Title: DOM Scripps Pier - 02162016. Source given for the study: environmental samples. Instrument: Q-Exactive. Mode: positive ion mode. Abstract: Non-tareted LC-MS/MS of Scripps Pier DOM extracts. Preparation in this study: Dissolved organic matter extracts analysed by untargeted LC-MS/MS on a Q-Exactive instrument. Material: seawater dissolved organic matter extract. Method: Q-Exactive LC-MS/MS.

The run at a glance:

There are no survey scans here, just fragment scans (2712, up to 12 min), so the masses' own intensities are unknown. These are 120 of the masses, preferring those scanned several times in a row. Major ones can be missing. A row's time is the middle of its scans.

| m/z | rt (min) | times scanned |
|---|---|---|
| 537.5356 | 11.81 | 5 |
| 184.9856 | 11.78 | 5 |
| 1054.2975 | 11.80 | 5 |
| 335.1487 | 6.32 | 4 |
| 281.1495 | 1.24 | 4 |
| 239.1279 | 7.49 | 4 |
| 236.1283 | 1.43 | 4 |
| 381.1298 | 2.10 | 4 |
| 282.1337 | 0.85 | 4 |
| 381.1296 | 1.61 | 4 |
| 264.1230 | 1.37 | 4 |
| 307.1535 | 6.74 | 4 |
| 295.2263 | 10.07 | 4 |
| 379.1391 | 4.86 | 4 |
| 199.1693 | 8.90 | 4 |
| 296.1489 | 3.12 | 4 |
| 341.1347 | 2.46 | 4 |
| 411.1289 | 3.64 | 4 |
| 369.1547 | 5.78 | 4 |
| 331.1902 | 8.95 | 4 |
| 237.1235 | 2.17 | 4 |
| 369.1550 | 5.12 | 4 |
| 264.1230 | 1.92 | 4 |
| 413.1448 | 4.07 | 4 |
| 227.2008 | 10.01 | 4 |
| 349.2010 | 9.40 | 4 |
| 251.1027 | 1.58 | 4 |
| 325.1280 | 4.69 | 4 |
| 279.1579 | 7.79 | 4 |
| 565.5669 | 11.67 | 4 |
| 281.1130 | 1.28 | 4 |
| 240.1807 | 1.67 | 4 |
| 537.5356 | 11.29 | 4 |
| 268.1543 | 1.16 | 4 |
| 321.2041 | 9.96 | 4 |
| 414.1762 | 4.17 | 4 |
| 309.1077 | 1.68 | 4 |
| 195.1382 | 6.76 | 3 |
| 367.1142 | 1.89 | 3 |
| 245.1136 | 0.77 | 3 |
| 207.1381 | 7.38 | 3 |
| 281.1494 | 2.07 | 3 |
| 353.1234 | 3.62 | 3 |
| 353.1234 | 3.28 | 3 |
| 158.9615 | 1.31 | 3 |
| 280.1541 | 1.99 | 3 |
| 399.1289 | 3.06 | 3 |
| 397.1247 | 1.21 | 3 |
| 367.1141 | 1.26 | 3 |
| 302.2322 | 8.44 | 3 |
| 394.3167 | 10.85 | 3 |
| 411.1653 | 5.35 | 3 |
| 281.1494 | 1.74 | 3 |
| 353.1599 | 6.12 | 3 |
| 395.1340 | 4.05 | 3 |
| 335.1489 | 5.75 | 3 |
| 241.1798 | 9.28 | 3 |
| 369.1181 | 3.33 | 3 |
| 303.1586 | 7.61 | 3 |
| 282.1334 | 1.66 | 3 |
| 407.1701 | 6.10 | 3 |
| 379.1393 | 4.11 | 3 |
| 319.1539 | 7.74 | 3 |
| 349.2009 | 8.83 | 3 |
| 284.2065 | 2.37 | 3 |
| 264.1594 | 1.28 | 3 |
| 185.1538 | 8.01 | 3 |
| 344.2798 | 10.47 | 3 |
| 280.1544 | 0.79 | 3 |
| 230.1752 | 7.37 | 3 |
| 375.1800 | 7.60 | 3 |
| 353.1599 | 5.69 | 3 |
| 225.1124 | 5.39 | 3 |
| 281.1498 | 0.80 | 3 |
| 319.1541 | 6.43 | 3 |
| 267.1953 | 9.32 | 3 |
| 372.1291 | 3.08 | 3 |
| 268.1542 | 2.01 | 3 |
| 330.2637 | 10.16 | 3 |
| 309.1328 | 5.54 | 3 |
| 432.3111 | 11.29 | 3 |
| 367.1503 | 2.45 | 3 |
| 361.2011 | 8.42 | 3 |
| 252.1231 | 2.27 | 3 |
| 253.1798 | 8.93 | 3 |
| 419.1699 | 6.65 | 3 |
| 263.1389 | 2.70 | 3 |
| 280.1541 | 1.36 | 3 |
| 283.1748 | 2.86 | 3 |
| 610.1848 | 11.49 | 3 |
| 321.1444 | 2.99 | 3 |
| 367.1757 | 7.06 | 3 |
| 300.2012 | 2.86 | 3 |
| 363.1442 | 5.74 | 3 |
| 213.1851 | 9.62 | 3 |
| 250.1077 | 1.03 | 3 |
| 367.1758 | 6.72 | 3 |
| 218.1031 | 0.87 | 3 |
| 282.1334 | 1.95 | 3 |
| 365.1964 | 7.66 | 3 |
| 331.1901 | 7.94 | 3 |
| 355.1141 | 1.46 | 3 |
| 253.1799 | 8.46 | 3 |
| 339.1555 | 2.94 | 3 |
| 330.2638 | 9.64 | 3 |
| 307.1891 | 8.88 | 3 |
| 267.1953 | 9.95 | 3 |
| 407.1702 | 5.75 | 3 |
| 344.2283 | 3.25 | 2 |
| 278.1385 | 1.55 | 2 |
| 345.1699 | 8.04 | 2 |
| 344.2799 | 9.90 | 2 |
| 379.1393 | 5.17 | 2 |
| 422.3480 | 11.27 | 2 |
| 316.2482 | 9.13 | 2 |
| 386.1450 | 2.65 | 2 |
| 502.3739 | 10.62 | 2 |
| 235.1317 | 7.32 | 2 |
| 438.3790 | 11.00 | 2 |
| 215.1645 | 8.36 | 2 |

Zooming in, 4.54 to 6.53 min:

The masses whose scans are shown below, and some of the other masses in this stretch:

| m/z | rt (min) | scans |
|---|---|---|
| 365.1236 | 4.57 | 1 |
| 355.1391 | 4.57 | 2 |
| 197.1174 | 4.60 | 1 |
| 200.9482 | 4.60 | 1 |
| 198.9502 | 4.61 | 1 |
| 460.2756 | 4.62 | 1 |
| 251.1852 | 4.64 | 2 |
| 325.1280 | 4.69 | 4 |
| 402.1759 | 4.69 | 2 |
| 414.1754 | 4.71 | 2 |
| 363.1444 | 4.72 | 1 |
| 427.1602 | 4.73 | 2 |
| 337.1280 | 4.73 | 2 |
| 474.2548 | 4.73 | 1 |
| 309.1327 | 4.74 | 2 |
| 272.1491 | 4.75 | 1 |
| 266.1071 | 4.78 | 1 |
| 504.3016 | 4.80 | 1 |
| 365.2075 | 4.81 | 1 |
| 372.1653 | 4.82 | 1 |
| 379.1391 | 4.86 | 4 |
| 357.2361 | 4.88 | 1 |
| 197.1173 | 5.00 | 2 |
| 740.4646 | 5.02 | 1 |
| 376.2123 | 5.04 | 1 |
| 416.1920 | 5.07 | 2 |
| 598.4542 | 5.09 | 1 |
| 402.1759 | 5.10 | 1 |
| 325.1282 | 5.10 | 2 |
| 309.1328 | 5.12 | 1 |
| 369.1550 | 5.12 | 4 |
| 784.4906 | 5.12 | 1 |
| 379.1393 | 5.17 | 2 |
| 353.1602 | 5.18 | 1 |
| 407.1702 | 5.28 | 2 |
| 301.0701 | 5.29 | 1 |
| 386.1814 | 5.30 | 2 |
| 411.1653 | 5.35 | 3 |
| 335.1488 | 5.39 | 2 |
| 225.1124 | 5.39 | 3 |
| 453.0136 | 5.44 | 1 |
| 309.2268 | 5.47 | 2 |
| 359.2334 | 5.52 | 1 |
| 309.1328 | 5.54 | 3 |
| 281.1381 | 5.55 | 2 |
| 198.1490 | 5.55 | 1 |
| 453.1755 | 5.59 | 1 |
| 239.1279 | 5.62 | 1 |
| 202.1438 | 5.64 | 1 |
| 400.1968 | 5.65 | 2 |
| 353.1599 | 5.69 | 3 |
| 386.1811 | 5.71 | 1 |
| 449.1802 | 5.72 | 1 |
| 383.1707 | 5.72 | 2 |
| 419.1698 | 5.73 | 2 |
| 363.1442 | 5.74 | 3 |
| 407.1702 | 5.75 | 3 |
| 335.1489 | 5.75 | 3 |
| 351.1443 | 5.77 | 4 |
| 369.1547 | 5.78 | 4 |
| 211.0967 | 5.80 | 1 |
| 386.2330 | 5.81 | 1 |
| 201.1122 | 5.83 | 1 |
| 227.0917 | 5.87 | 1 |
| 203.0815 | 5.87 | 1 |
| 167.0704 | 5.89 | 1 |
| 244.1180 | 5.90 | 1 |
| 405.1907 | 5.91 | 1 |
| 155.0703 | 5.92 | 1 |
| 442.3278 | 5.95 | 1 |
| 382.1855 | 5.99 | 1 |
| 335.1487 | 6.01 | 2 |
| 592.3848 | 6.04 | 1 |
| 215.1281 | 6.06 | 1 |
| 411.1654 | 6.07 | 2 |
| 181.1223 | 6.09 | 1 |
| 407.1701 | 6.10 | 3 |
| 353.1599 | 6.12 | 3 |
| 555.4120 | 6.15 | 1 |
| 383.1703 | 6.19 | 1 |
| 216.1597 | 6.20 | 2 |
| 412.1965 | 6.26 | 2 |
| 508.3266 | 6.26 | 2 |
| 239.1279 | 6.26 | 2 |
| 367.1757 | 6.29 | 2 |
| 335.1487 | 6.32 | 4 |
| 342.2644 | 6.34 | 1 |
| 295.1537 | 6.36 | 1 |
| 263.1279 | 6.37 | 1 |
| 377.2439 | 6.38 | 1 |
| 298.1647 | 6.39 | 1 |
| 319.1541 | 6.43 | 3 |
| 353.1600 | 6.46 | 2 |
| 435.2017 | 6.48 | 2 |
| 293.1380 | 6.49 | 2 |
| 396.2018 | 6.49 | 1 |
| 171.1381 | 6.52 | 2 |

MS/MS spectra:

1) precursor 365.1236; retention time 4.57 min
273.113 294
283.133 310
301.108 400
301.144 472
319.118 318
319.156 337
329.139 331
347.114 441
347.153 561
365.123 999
Precursor loses H2O to 347.114, CH2O2 to 319.118, CH2O2 + H2O to 301.108. Assigned product ions: 347.114 C18H19O7+, 319.118 C17H19O6+, 301.108 C17H17O5+, 273.113 C16H17O4+. Ion formula probably C18H21O8+.

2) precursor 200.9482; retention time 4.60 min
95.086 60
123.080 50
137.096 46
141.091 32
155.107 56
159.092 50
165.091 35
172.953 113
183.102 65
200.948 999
Precursor loses CO to 172.953.

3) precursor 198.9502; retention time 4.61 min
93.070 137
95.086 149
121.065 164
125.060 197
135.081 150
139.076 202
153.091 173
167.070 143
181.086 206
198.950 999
Composition C6H4BrN2O+; not identified further. This ion alone may not settle the call. Some main peaks are unassigned, so the spectrum may be mixed.

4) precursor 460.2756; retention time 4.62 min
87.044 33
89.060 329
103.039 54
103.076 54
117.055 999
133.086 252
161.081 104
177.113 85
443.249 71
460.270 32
Fragment formulas: 443.249 C19H39O11+, 177.113 C8H17O4+, 161.081 C7H13O4+, 133.086 C6H13O3+, 117.055 C5H9O3+, 89.060 C4H9O2+. [M+NH4]+ of C19H38O11, probably COC(=O)COCCOCCOCCOCCOCCOCCOCCOCCO. Likely class: Carboxylic acids and derivatives.
Possible structures for C19H38O11 [M+NH4]+ (probability):
  COC(=O)COCCOCCOCCOCCOCCOCCOCCOCCO (0.73)
  O=C(O)CCOCCOCCOCCOCCOCCOCCOCCOCCO (0.05)
  other (0.22)

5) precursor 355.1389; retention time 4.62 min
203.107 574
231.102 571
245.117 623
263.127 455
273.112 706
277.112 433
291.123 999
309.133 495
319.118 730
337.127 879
Precursor loses 2 H2O to 319.118, CH2O2 to 309.133, CH2O2 + H2O to 291.123.

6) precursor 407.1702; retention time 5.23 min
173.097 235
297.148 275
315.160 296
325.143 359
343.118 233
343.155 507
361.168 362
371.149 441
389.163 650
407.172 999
Precursor loses 2 H2O to 371.149, CH2O2 + H2O to 343.155. Fragment formulas: 371.149 C21H23O6+, 343.155 C20H23O5+, 325.143 C20H21O4+, 315.160 C19H23O4+, 297.148 C19H21O3+, 173.097 C12H13O+. Likely formula C21H26O8 ([M+H]+, ion C21H27O8+).

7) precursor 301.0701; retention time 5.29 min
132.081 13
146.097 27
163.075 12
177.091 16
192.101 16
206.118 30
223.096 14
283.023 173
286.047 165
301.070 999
Ion formula probably C16H13O6+. The call may need more than this one scan.

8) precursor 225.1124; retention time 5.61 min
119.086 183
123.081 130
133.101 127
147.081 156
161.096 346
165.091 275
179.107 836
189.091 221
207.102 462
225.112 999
Assigned product ions: 207.102 C12H15O3+, 179.107 C11H15O2+. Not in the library, but it fragments like a known compound (CC(C(=O)O)=C1CCC2(C)CCC(O)C(C)C2C1=O) offset by -42.0470 = -C3H6. Formula C12H16O4, [M+H]+. The scaffold is a hypothesis.

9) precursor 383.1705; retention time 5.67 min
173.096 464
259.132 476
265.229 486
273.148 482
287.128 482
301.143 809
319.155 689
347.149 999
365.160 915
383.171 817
Fragments: 365.160 C19H25O7+, 347.149 C19H23O6+, 301.143 C18H21O4+. Likely formula C19H26O8 ([M+H]+, ion C19H27O8+).

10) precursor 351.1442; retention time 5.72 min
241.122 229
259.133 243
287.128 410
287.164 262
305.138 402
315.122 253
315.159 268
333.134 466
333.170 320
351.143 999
Fragment formulas: 333.134 C18H21O6+, 305.138 C17H21O5+, 287.128 C17H19O4+. Composition C18H23O7+; not identified further.

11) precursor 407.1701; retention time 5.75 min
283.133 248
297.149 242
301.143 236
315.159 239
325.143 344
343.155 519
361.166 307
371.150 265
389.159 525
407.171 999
Assigned product ions: 389.159 C21H25O7+, 371.150 C21H23O6+, 361.166 C20H25O6+, 343.155 C20H23O5+, 325.143 C20H21O4+, 283.133 C18H19O3+. Likely formula C21H26O8 ([M+H]+, ion C21H27O8+).

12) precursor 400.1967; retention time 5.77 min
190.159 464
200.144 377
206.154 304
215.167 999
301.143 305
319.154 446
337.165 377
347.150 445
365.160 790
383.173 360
Comes out with scan 9, and the two masses fit one molecule, C19H26O8, as [M+H]+ there and [M+NH4]+ here. So this ion is probably C19H30NO8+.

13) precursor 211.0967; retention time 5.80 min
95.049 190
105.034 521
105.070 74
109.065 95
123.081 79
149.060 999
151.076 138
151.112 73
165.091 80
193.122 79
Precursor loses C2H4O2 to 151.076. Fragments: 151.076 C9H11O2+, 149.060 C9H9O2+, 105.034 C7H5O+, 95.049 C6H7O+. Tentatively 2-(2-Hydroxyethoxy)ethyl benzoate, O=C(OCCOCCO)c1ccccc1 (C11H14O4, [M+H]+). Likely class: Benzene and substituted derivatives.
Possible structures for C11H14O4 [M+H]+ (probability):
  2-(2-Hydroxyethoxy)ethyl benzoate, O=C(OCCOCCO)c1ccccc1 (0.55)
  other (0.45)

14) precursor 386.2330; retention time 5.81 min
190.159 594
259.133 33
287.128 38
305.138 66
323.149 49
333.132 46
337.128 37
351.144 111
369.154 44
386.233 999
Formula candidates: C23H32NO4+ 0.75. The first would be C23H31NO4 as [M+H]+. If C23H32NO4+: fragments: 287.128 C17H19O4+, 259.133 C16H19O3+, 190.159 C13H20N+.

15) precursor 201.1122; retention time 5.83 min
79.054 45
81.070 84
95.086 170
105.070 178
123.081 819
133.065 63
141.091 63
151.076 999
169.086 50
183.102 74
Assigned product ions: 183.102 C10H15O3+, 151.076 C9H11O2+, 123.081 C8H11O+, 105.070 C8H9+, 95.086 C7H11+, 81.070 C6H9+. Composition C10H17O4+; not identified further.

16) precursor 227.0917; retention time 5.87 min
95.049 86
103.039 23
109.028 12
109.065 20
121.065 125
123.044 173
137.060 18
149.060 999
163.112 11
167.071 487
Peaks explained: 167.071 C9H11O3+, 149.060 C9H9O2+, 123.044 C7H7O2+, 121.065 C8H9O+. Likely formula C11H14O5 ([M+H]+, ion C11H15O5+).

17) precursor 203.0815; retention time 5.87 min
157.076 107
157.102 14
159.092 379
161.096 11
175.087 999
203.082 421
Assigned ions: 175.087 C10H11N2O+, 159.092 C10H11N2+, 157.076 C10H9N2+. Likely formula C11H10N2O2 ([M+H]+, ion C11H11N2O2+).
Possible structures for C11H10N2O2 [M+H]+ (probability):
  6,7-dimethylquinoxaline-2-carboxylic acid, Cc1cc2ncc(C(=O)O)nc2cc1C (0.29)
  other (0.71)

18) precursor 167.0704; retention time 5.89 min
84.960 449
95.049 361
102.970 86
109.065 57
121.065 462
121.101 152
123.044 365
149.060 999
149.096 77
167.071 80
Precursor loses H2O to 149.060, CH2O2 to 121.065. Fragments: 149.060 C9H9O2+, 123.044 C7H7O2+, 121.065 C8H9O+. Likely formula C9H10O3 ([M+H]+, ion C9H11O3+).
Possible structures for C9H10O3 [M+H]+ (probability):
  2-(4-methoxyphenoxy)acetaldehyde, COc1ccc(OCC=O)cc1 (0.24)
  other (0.76)

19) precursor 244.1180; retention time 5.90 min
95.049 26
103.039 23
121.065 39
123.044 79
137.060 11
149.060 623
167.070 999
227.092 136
Comes out with scan 16, and the two masses fit one molecule, C11H14O5, as [M+H]+ there and [M+NH4]+ here. So this ion is probably C11H18NO5+.

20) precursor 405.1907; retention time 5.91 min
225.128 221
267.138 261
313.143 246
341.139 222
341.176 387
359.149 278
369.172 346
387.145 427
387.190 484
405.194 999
Precursor loses C2H6O to 359.149, CH2O2 + H2O to 341.176, C6H12O6 to 225.128. Peaks explained: 359.149 C20H23O6+, 341.176 C21H25O4+, 341.139 C20H21O5+, 313.143 C19H21O4+, 267.138 C18H19O2+, 225.128 C16H17O+. Ion formula probably C22H29O7+.

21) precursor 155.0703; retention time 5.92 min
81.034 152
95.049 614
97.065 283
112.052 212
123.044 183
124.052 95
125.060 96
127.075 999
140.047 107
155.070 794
Assigned ions: 127.075 C7H11O2+, 125.060 C7H9O2+, 123.044 C7H7O2+, 97.065 C6H9O+, 95.049 C6H7O+, 81.034 C5H5O+. Composition C8H11O3+; not identified further.

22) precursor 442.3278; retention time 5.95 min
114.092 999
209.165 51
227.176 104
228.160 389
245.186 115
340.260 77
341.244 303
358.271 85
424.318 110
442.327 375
Fragments: 341.244 C18H33N2O4+, 245.186 C12H25N2O3+, 228.160 C12H22NO3+, 114.092 C6H12NO+. Likely formula C23H43N3O5 ([M+H]+, ion C23H44N3O5+).

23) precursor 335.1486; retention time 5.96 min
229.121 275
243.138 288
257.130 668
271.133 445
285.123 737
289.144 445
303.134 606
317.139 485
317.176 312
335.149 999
Precursor loses H2O to 317.139, CH2O2 to 289.144, CH2O2 + H2O to 271.133. Fragment formulas: 317.139 C18H21O5+, 271.133 C17H19O3+. Composition C18H23O6+; not identified further.

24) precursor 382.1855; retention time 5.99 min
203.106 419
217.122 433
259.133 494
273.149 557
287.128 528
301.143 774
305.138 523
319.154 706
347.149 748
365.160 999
Fragments: 365.160 C19H25O7+, 301.143 C18H21O4+. Likely formula C19H24O7 ([M+NH4]+, ion C19H28NO7+).
Possible structures for C19H24O7 [M+NH4]+ (probability):
  Neoabyssomicin A2, CC1CCC(=O)C2C(=O)OC34CC(C)C(C)(OC3=O)C(O)C4C2CC1=O (0.08)
  Nagilactone B, CC(C)c1oc(=O)cc2c1C(O)C1OC(=O)C3(C)CC(O)C(O)C2(C)C13 (0.05)
  abyssomicin 4, CC1CCC(=O)C2=C3OC4(C)C(C)CC3(OC2=O)C(C(O)CC1=O)C4O (0.05)
  other (0.82)

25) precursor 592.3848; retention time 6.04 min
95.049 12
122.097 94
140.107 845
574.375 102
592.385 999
Assigned ions: 574.375 C33H52NO7+, 140.107 C8H14NO+, 122.097 C8H12N+. Composition C33H54NO8+; not identified further.

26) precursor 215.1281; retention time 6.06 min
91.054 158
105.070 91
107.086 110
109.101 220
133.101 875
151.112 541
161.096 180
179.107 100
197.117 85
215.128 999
Precursor loses 2 H2O to 179.107, 3 H2O to 161.096, CH2O2 + H2O to 151.112. Fragment formulas: 151.112 C10H15O+, 133.101 C10H13+, 109.101 C8H13+. Tentatively the lipid FA 11:2;O2 (C11H18O4, [M+H]+).

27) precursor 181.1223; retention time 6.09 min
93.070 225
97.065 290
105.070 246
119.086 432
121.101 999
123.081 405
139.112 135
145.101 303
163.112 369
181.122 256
Assigned ions: 163.112 C11H15O+, 123.081 C8H11O+, 121.101 C9H13+, 119.086 C9H11+. Composition C11H17O2+; not identified further. May be an in-source fragment.

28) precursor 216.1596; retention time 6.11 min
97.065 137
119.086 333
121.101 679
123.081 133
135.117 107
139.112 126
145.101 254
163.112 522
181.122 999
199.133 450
Fragment formulas: 199.133 C11H19O3+, 181.122 C11H17O2+, 163.112 C11H15O+, 145.101 C11H13+, 121.101 C9H13+, 119.086 C9H11+. Likely formula C11H18O3 ([M+NH4]+, ion C11H22NO3+).
Possible structures for C11H18O3 [M+NH4]+ (probability):
  5-(6-oxoheptyl)oxolan-2-one, CC(=O)CCCCCC1CCC(=O)O1 (0.30)
  undecane-2,5,10-trione, CC(=O)CCCCC(=O)CCC(C)=O (0.12)
  CC(=O)CCCCC1OC(=O)CC1C (in silico) (0.04)
  other (0.54)

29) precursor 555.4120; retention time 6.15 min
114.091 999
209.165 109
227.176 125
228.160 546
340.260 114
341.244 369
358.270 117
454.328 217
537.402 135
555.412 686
Fragments: 537.402 C29H53N4O5+, 454.328 C24H44N3O5+, 341.244 C18H33N2O4+, 228.160 C12H22NO3+, 227.176 C12H23N2O2+, 114.091 C6H12NO+. Likely formula C29H54N4O6 ([M+H]+, ion C29H55N4O6+).
Possible structures for C29H54N4O6 [M+H]+ (probability):
  CCCCC(=O)NCCCCCC(=O)NCCCCCC(=O)NCCCCCC(=O)NCCCCCC(=O)O (in silico) (0.16)
  other (0.84)

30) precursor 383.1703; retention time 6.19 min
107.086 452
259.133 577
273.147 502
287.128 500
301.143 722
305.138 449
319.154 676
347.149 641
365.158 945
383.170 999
Precursor loses 2 H2O to 347.149, CH2O2 + H2O to 319.154. Fragments: 347.149 C19H23O6+, 319.154 C18H23O5+, 301.143 C18H21O4+, 287.128 C17H19O4+, 259.133 C16H19O3+, 107.086 C8H11+. Likely formula C19H26O8 ([M+H]+, ion C19H27O8+).

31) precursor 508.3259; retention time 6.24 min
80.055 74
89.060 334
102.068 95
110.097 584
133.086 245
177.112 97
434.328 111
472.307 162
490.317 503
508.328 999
Fragment formulas: 490.317 C28H44NO6+, 472.307 C28H42NO5+, 110.097 C7H12N+. Composition C28H46NO7+; not identified further.

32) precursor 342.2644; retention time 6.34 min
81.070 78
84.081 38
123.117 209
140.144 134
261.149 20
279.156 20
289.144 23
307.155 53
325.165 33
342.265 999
Assigned ions: 140.144 C9H18N+, 123.117 C9H15+, 84.081 C5H10N+, 81.070 C6H9+. Composition C19H36NO4+; not identified further.

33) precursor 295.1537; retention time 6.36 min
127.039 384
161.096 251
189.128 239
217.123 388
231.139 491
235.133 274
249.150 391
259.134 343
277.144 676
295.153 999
Fragment formulas: 277.144 C16H21O4+, 249.150 C15H21O3+, 231.139 C15H19O2+. Likely formula C16H22O5 ([M+H]+, ion C16H23O5+).

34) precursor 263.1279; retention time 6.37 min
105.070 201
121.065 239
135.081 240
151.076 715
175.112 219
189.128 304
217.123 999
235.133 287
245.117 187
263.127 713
Fragments: 217.123 C14H17O2+, 151.076 C9H11O2+. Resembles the [M+H]+ spectrum of a known compound (CC(C(=O)O)=C1CCC2(C)CCC(=O)C(C)C2C1=O, m/z 265.1434); the precursor differs by -H2. Formula C15H18O4, [M+H]+. Treat the relationship as a lead only.

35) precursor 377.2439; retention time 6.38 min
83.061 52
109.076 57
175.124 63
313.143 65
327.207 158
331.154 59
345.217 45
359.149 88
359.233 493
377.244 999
Fragments: 359.233 C21H31N2O3+, 327.207 C20H27N2O2+. Likely formula C21H32N2O4 ([M+H]+, ion C21H33N2O4+).

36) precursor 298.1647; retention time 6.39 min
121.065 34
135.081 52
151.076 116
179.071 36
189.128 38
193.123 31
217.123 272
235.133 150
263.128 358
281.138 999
Peaks explained: 281.138 C15H21O5+, 263.128 C15H19O4+, 235.133 C14H19O3+, 217.123 C14H17O2+, 151.076 C9H11O2+, 135.081 C9H11O+. Likely formula C15H20O5 ([M+NH4]+, ion C15H24NO5+).

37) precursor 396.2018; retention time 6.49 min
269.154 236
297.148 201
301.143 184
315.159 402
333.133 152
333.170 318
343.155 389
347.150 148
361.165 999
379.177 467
Fragments: 379.177 C20H27O7+, 361.165 C20H25O6+, 343.155 C20H23O5+, 315.159 C19H23O4+. Likely formula C20H26O7 ([M+NH4]+, ion C20H30NO7+).

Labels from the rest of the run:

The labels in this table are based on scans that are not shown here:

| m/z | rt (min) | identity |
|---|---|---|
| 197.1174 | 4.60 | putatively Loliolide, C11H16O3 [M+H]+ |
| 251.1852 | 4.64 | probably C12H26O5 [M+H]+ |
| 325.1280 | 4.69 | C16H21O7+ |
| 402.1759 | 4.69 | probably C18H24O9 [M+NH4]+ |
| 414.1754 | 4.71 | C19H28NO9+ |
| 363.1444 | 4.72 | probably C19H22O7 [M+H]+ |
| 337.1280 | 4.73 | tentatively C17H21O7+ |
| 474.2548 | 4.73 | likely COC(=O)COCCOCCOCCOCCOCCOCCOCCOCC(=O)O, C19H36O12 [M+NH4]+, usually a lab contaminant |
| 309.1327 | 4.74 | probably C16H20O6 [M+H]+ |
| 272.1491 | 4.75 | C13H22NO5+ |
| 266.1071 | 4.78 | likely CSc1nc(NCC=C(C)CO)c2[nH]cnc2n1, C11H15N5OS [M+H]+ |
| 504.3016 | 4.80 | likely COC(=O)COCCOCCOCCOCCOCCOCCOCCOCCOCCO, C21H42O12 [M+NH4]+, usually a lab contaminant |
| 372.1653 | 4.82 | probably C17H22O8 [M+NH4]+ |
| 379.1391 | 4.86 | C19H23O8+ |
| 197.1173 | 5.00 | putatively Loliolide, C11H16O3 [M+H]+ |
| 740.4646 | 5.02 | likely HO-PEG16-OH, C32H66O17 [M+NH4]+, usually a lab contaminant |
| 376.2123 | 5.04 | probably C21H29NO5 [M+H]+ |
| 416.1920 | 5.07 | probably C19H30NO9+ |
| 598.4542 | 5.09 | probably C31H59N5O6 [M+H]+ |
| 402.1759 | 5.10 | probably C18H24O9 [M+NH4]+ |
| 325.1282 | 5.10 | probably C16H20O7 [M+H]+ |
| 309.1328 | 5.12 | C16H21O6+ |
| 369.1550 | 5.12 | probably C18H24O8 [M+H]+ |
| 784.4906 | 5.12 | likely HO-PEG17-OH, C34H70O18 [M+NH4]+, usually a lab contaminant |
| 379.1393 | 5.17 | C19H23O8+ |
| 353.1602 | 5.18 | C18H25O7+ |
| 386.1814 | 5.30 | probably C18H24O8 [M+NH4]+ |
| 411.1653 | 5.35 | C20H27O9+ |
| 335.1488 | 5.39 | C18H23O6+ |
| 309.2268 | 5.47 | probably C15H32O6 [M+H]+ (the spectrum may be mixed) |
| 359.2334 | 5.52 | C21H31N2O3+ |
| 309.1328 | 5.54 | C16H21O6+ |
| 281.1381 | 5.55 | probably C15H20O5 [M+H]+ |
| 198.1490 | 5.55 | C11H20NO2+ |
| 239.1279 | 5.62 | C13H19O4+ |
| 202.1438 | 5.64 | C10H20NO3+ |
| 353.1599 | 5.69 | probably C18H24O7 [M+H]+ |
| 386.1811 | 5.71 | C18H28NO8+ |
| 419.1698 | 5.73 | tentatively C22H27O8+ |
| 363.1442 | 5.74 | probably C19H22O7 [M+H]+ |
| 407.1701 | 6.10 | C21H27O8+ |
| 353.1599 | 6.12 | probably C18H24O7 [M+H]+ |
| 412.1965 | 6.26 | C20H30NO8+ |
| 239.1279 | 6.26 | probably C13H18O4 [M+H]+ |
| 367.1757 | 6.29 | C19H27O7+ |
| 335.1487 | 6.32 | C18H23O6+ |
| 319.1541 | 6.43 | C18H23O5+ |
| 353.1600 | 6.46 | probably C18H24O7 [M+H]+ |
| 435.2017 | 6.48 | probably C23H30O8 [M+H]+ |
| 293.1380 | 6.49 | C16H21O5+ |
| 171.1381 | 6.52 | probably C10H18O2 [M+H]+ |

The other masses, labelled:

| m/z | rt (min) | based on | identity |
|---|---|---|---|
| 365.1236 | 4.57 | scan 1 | tentatively C18H21O8+ |
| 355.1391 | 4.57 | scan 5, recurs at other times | unknown (perhaps background, or a peak's tail) |
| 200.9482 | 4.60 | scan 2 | unknown |
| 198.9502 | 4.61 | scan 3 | probably C6H4BrN2O+ (the spectrum may be mixed) |
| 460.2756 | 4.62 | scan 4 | likely COC(=O)COCCOCCOCCOCCOCCOCCOCCOCCO, C19H38O11 [M+NH4]+, usually a lab contaminant |
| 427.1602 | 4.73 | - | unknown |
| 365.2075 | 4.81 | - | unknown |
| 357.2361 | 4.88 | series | likely an ethoxylated polymer, in a series with steps of C2H4O |
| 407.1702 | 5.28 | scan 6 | probably C21H26O8 [M+H]+ |
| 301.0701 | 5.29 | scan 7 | tentatively C16H13O6+ |
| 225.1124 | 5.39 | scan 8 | probably C12H16O4 [M+H]+ |
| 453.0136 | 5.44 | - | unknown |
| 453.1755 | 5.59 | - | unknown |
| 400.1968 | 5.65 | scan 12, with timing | probably [M+NH4]+ of the molecule that gives 383.1707 (C19H26O8) |
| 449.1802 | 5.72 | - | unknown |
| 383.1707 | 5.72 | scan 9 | probably C19H26O8 [M+H]+ |
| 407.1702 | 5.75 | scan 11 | probably C21H26O8 [M+H]+ |
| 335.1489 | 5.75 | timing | probably [M+H-H2O]+ of the molecule that gives 353.1599 (C18H24O7) |
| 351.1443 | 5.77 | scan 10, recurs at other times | C18H23O7+ (perhaps background, or a peak's tail) |
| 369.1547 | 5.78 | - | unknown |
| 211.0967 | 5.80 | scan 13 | tentatively 2-(2-Hydroxyethoxy)ethyl benzoate, C11H14O4 [M+H]+, usually a lab contaminant |
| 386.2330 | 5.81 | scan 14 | unknown |
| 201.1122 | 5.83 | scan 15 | C10H17O4+ |
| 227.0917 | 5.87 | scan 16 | probably C11H14O5 [M+H]+ |
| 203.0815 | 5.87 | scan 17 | probably C11H10N2O2 [M+H]+ |
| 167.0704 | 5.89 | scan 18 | probably C9H10O3 [M+H]+ |
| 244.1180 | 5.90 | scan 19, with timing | probably [M+NH4]+ of the molecule that gives 227.0917 (C11H14O5) |
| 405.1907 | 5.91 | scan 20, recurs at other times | tentatively C22H29O7+ (perhaps background, or a peak's tail) |
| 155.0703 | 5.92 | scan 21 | C8H11O3+ |
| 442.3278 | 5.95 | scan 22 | probably C23H43N3O5 [M+H]+ |
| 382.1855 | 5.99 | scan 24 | probably C19H24O7 [M+NH4]+ |
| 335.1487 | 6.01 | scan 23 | C18H23O6+ |
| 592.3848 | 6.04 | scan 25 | C33H54NO8+ |
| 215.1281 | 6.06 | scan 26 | tentatively FA 11:2;O2, C11H18O4 [M+H]+ |
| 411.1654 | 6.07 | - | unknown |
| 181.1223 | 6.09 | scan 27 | C11H17O2+ |
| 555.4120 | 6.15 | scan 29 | probably C29H54N4O6 [M+H]+ |
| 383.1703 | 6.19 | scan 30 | probably C19H26O8 [M+H]+ |
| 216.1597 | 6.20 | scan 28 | probably C11H18O3 [M+NH4]+ |
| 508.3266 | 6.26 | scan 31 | C28H46NO7+ |
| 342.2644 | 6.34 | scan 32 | C19H36NO4+ |
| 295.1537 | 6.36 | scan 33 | probably C16H22O5 [M+H]+ |
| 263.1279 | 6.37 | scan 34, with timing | probably [M+H-H2O]+ of the molecule that gives 298.1647 (C15H20O5) |
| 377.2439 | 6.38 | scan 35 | probably C21H32N2O4 [M+H]+ |
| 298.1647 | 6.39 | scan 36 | probably C15H20O5 [M+NH4]+ |
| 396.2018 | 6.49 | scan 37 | probably C20H26O7 [M+NH4]+ |

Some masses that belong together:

- At 5.69 min, 2 masses probably come from one molecule, C18H24O7: 353.1599 [M+H]+ and 335.1489 [M+H-H2O]+.
- At 5.72 min, 2 masses probably come from one molecule, C19H26O8: 383.1707 [M+H]+ and 400.1968 [M+NH4]+.
- At 5.87 min, 2 masses probably come from one molecule, C11H14O5: 227.0917 [M+H]+ and 244.1180 [M+NH4]+.
- At 6.39 min, 2 masses probably come from one molecule, C15H20O5: 298.1647 [M+NH4]+ and 263.1279 [M+H-H2O]+.